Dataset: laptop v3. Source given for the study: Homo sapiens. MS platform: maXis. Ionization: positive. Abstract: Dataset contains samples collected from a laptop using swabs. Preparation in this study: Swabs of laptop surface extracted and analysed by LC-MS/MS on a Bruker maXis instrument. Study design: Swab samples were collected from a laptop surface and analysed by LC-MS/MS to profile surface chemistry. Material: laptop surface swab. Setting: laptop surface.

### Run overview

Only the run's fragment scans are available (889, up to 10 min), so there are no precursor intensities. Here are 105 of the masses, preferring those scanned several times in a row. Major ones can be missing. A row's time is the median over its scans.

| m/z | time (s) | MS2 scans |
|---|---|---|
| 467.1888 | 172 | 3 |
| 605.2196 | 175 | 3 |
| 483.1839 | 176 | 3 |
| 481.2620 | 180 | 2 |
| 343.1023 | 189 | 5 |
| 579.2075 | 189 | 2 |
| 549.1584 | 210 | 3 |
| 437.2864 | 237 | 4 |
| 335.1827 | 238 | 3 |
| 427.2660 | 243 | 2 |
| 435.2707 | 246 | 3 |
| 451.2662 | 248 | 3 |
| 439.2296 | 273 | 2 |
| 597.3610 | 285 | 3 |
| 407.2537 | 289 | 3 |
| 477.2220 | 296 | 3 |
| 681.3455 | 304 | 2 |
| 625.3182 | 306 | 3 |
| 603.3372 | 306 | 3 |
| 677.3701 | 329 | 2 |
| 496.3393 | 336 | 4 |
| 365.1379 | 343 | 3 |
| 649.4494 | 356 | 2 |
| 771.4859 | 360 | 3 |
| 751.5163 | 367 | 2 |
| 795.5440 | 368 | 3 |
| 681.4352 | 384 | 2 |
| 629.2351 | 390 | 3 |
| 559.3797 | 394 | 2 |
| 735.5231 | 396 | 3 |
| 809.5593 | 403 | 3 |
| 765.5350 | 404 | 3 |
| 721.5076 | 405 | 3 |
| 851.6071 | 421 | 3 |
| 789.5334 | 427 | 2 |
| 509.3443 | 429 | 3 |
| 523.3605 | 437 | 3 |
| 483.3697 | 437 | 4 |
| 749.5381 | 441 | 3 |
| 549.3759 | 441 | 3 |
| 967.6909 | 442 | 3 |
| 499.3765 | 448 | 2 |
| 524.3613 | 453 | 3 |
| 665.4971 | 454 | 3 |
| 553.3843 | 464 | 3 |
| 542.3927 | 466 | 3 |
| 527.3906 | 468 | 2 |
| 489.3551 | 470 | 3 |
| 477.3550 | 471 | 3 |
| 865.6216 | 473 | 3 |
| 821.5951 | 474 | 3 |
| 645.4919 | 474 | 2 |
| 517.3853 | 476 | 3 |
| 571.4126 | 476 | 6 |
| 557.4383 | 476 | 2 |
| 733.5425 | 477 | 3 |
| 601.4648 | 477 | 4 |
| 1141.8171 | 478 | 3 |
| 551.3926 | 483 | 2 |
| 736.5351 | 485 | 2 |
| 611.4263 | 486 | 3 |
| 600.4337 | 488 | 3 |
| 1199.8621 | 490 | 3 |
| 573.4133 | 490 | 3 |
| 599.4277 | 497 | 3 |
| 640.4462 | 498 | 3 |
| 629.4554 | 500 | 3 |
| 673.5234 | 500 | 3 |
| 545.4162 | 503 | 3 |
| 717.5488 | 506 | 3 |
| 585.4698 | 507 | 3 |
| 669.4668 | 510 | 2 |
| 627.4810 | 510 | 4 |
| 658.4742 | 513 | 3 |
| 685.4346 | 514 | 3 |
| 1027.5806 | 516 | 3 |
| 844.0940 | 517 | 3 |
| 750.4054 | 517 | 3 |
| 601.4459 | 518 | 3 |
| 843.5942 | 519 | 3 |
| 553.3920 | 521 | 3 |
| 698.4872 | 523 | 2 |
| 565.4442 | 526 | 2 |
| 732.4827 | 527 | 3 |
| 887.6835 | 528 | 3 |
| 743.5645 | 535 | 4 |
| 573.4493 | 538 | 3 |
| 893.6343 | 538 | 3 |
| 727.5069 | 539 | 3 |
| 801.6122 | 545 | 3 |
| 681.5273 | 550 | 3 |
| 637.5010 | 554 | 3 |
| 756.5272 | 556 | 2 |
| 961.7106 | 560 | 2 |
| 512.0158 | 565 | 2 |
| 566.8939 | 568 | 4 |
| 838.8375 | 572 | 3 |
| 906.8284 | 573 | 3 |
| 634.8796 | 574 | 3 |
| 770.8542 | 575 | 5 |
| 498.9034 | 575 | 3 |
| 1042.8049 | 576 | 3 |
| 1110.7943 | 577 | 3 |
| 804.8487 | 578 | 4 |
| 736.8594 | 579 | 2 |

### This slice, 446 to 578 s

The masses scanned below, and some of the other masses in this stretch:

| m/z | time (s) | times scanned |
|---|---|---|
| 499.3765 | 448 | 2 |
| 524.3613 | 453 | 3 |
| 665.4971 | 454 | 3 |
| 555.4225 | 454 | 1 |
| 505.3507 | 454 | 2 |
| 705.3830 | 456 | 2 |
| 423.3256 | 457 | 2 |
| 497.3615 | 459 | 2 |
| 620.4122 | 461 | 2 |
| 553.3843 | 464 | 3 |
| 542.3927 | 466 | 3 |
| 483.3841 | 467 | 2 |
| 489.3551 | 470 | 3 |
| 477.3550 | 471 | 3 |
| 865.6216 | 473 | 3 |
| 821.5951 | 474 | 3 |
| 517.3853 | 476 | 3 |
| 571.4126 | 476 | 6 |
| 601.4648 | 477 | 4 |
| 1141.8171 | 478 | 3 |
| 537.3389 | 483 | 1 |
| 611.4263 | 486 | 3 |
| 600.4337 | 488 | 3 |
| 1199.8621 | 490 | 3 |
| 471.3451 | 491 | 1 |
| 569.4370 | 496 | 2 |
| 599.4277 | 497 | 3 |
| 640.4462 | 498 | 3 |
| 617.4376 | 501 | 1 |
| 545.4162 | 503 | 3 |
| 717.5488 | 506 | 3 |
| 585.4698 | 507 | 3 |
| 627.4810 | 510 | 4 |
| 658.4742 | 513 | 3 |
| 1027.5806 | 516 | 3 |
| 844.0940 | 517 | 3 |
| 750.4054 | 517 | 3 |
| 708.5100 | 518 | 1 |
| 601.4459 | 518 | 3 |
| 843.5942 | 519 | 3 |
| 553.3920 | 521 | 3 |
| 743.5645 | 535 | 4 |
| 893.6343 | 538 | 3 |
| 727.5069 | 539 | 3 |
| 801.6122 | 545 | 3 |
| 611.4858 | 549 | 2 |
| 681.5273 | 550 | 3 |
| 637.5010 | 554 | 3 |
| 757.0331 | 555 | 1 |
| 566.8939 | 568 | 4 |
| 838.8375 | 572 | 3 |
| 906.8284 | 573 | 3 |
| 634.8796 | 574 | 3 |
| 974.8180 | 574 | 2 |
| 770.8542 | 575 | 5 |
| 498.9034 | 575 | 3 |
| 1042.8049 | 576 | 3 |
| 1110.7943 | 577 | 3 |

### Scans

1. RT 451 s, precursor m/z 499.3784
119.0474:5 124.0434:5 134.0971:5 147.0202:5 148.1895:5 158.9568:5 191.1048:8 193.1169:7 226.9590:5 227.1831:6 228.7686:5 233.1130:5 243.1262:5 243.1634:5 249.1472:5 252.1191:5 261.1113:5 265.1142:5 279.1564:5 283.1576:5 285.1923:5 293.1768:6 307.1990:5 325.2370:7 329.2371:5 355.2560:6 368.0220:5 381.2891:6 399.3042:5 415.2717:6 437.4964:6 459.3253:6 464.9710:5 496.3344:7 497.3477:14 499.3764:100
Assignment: Ion formula probably C30H52NaO4+. This scan alone may not settle the call.

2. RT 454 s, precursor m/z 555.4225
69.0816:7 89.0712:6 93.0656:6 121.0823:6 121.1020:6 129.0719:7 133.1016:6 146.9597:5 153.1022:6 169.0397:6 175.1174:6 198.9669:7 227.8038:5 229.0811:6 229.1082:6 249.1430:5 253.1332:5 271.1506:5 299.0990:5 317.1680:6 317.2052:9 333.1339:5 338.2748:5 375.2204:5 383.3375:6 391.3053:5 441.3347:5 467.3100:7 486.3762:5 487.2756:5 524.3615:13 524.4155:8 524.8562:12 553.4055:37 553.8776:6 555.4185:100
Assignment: Low-mass fragments fit 133.1016 C10H13+, 121.1020 C9H13+, 89.0712 C3H9N2O+.

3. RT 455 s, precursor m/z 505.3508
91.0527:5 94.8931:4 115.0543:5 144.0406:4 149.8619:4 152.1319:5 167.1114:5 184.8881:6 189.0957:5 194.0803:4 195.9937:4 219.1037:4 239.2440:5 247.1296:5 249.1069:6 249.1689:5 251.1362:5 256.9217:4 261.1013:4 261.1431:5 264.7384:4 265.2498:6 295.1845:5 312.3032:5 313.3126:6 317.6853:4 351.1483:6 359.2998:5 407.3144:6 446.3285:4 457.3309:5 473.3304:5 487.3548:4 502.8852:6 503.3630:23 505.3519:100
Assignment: Ion formula probably C30H49O6+. This scan alone may not settle the call.

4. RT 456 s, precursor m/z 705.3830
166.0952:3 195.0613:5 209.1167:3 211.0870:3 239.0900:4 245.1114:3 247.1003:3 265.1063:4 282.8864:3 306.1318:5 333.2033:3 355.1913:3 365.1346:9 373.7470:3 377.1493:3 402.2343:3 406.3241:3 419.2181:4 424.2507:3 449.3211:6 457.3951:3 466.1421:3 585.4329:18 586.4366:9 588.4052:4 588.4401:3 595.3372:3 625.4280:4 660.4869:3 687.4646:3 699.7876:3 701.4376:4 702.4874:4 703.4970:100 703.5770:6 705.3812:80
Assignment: Ion formula probably C36H58NaO12+. This scan alone may not settle the call.

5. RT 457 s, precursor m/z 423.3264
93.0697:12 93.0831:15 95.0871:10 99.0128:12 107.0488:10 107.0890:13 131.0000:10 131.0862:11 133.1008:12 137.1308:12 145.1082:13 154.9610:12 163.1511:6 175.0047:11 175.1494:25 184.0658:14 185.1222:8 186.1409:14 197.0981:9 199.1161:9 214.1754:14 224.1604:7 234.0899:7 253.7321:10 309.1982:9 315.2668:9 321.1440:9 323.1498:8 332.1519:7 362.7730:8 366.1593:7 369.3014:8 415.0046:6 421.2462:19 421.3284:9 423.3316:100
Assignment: Low-mass fragments fit 133.1008 C10H13+, 131.0862 C10H11+, 93.0697 C7H9+.

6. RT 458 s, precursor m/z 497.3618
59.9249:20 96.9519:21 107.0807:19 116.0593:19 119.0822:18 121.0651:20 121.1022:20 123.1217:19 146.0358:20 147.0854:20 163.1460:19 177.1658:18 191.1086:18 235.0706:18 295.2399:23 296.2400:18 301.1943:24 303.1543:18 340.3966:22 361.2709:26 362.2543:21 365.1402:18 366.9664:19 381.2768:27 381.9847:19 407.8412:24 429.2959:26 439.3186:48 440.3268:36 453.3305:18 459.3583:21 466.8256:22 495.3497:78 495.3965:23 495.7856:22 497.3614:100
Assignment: Ion formula probably C32H49O4+. Some main peaks are unassigned, so the spectrum may be mixed.

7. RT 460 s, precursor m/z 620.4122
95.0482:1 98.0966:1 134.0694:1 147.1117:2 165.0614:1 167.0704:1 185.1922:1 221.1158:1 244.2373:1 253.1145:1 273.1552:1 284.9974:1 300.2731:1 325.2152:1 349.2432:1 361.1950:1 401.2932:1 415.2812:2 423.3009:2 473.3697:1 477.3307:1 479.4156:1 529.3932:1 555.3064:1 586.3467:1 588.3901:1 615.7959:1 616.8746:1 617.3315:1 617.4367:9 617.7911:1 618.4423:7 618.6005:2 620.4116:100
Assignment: Low-mass fragments fit 147.1117 C6H15N2O2+, 98.0966 C6H12N+.

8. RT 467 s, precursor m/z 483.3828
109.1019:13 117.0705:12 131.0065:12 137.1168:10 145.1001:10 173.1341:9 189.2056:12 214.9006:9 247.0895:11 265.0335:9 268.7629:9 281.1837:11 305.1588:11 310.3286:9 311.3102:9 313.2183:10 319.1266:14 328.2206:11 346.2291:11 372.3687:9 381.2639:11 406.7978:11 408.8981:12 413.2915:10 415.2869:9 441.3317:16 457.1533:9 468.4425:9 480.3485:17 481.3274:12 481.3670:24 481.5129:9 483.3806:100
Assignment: Ion formula probably C32H51O3+.

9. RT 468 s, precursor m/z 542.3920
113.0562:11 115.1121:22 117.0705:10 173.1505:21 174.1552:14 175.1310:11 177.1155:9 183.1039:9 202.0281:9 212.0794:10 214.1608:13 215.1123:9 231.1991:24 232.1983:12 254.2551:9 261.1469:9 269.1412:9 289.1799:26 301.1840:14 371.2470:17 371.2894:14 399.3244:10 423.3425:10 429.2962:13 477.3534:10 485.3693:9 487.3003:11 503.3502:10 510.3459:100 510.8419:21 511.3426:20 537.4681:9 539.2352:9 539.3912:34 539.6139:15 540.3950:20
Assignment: Low-mass fragments fit 117.0705 C9H9+, 115.1121 C7H15O+.

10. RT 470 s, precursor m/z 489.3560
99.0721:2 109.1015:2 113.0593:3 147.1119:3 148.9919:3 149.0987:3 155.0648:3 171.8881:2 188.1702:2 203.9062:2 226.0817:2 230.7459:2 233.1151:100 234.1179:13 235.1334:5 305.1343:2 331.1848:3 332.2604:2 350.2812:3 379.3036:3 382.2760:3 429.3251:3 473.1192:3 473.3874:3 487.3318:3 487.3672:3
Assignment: Ion formula probably C30H49O5+. This scan alone may not settle the call.

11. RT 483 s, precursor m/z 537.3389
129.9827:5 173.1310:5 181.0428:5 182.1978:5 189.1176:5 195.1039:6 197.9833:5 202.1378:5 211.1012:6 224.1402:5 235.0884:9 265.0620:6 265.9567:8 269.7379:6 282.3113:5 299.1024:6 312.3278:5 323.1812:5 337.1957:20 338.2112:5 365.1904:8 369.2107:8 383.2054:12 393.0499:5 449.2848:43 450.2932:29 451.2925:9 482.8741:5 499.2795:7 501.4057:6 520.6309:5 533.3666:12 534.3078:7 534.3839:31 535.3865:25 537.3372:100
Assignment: Tentatively Butyryl trihexyl citrate, CCCCCCOC(=O)CC(CC(=O)OCCCCCC)(OC(=O)CCC)C(=O)OCCCCCC (C28H50O8, [M+Na]+).

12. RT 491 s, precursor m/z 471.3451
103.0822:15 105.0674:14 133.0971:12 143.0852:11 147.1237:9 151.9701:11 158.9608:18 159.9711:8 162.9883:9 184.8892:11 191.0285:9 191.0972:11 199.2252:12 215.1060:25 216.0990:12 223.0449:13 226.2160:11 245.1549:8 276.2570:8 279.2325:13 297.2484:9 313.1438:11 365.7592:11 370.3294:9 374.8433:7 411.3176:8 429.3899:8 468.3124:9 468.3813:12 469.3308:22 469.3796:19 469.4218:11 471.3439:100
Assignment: Ion formula probably C30H47O4+. This scan alone may not settle the call.

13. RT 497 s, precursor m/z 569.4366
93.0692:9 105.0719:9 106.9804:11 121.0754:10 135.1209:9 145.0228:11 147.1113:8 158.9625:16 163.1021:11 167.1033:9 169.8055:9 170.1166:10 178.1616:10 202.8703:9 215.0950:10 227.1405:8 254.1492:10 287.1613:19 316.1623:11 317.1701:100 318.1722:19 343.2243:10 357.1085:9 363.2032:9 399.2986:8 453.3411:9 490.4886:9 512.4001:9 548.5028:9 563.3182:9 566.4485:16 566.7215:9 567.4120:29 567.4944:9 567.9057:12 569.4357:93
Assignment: Low-mass fragments fit 121.0754 C7H9N2+, 93.0692 C7H9+.

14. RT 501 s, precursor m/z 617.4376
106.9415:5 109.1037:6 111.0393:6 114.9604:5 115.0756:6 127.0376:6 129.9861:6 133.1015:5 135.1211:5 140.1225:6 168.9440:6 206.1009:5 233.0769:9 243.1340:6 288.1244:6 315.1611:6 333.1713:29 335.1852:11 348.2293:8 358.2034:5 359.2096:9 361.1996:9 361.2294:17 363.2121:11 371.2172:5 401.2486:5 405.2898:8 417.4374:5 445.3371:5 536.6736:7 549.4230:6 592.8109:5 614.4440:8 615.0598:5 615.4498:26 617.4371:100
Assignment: Low-mass fragments fit 133.1015 C10H13+, 115.0756 C6H11O2+.

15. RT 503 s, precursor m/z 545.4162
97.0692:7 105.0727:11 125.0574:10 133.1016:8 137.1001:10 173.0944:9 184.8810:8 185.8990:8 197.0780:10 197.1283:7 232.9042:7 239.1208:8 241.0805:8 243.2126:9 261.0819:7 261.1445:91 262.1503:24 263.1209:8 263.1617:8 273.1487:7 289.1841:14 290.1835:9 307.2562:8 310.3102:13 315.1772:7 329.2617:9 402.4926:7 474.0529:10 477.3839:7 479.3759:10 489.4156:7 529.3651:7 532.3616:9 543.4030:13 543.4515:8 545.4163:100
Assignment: Likely formula C32H58O5 ([M+Na]+, ion C32H58NaO5+). This scan alone may not settle the call. (p = 0.81).
Peak formulas, by exact mass:
m/z 125.0574 C5H10NaO2+
m/z 133.1016 C10H13+
m/z 173.0944 C10H14NaO+
m/z 197.0780 C8H14NaO4+
m/z 261.1445 C14H22NaO3+
m/z 263.1617 C14H24NaO3+
m/z 479.3759 C29H51O5+ (C3H7Na lost)
m/z 545.4163 C32H58NaO5+ (precursor)

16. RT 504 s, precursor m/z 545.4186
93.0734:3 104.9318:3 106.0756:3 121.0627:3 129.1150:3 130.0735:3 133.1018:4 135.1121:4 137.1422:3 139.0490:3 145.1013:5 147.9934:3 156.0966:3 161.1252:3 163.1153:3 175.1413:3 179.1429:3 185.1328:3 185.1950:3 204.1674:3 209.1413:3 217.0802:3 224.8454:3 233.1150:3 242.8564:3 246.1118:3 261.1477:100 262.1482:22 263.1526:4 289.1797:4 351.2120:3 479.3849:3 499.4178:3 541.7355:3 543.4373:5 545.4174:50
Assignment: Ion formula probably C32H58NaO5+. This scan alone may not settle the call. (p = 0.72).
Peak formulas, by exact mass:
m/z 145.1013 C11H13+
m/z 545.4174 C32H58NaO5+ (precursor)

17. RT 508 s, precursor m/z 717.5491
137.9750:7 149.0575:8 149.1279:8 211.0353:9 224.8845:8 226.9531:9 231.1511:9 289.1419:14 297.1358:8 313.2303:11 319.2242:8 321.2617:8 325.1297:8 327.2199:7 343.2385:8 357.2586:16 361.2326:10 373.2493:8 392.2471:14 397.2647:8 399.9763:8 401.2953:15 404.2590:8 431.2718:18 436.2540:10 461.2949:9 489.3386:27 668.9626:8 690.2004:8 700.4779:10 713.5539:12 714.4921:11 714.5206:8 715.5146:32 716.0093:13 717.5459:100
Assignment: Low-mass fragments fit 149.1279 C6H17N2O2+.

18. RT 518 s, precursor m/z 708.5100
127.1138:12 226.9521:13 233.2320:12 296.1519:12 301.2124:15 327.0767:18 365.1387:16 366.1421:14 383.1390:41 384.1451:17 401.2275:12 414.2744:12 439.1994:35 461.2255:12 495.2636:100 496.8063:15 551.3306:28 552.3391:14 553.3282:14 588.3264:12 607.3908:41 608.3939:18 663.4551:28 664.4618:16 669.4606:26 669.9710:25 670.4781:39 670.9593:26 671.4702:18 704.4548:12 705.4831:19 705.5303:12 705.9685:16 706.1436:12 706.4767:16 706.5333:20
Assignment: Losses from the precursor: C2H7N to 663.4551. Tentative formulas, best first: C37H76NO7P2+, score 0.22.

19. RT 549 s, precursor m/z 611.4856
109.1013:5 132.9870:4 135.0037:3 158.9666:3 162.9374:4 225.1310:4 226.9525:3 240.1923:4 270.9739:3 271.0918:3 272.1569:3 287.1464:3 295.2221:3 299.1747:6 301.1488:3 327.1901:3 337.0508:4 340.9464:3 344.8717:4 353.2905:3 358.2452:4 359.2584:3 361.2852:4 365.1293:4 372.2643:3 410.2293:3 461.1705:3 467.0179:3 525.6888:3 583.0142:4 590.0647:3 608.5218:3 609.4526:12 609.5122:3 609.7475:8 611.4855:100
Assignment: Low-mass fragments fit 109.1013 C8H13+.

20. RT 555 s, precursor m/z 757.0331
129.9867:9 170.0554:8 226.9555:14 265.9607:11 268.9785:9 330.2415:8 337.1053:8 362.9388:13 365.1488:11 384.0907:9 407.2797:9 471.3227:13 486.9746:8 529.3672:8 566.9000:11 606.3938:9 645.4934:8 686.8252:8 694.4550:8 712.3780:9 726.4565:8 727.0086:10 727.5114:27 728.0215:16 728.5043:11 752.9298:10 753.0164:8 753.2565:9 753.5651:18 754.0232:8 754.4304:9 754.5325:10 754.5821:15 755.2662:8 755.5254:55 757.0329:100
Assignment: Low-mass fragments fit 170.0554 C6H8N3O3+.

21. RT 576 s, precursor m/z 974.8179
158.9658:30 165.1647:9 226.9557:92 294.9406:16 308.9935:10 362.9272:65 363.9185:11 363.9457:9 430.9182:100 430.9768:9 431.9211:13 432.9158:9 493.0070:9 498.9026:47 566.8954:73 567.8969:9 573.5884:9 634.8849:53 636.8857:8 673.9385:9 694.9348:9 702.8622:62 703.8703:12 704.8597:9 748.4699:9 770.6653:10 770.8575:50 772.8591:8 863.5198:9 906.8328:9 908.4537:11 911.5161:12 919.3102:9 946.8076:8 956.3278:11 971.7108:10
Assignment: Ion formula probably C63H108NO6+. Some main peaks are unassigned, so the spectrum may be mixed.

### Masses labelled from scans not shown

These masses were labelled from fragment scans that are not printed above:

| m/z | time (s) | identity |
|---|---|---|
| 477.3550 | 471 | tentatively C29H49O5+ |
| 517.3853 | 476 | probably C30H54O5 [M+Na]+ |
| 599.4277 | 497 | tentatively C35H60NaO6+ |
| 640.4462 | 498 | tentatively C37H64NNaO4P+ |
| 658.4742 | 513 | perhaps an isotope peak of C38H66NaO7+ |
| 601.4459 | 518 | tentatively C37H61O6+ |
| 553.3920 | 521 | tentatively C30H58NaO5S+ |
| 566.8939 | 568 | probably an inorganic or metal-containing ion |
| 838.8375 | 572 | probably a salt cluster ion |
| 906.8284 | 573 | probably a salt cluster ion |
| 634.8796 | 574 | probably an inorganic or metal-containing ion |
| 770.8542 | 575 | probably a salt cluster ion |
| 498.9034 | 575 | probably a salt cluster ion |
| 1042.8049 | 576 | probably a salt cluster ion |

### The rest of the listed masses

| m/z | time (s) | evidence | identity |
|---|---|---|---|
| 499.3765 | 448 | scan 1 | tentatively C30H52NaO4+ |
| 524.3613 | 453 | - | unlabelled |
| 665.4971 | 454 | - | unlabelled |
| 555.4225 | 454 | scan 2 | unlabelled |
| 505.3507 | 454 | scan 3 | tentatively C30H49O6+ |
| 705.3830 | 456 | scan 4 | tentatively C36H58NaO12+ |
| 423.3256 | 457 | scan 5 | unlabelled |
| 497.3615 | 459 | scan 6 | tentatively C32H49O4+ (the spectrum may be mixed) |
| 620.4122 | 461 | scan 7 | unlabelled |
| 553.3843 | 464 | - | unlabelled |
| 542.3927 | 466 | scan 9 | unlabelled |
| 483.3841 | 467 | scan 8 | tentatively C32H51O3+ |
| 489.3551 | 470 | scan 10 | tentatively C30H49O5+ |
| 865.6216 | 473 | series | probably a PEG-type polymer or detergent, one of a series with steps of C2H4O |
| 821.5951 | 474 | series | probably a PEG-type polymer or detergent, one of a series with steps of C2H4O |
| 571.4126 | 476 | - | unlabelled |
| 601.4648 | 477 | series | probably a PEG-type polymer or detergent, one of a series with steps of C2H4O |
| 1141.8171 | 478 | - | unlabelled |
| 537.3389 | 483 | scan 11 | tentatively Butyryl trihexyl citrate, C28H50O8 [M+Na]+, usually a lab contaminant |
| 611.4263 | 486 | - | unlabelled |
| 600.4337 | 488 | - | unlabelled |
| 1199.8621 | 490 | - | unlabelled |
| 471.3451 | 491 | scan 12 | tentatively C30H47O4+ |
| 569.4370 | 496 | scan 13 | unlabelled |
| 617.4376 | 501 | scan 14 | unlabelled |
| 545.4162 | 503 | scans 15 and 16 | probably C32H58O5 [M+Na]+ |
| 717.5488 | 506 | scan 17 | unlabelled |
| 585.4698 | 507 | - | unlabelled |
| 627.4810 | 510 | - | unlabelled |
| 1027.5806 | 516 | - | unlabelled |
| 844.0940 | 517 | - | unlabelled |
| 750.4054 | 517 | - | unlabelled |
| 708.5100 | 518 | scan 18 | unlabelled |
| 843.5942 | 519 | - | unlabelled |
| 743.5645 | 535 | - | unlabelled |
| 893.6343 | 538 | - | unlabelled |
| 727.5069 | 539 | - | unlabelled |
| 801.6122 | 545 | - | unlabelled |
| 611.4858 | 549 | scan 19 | unlabelled |
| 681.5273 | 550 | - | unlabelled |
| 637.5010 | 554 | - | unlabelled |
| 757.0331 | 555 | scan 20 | unlabelled |
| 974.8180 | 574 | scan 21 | tentatively C63H108NO6+ (the spectrum may be mixed) |
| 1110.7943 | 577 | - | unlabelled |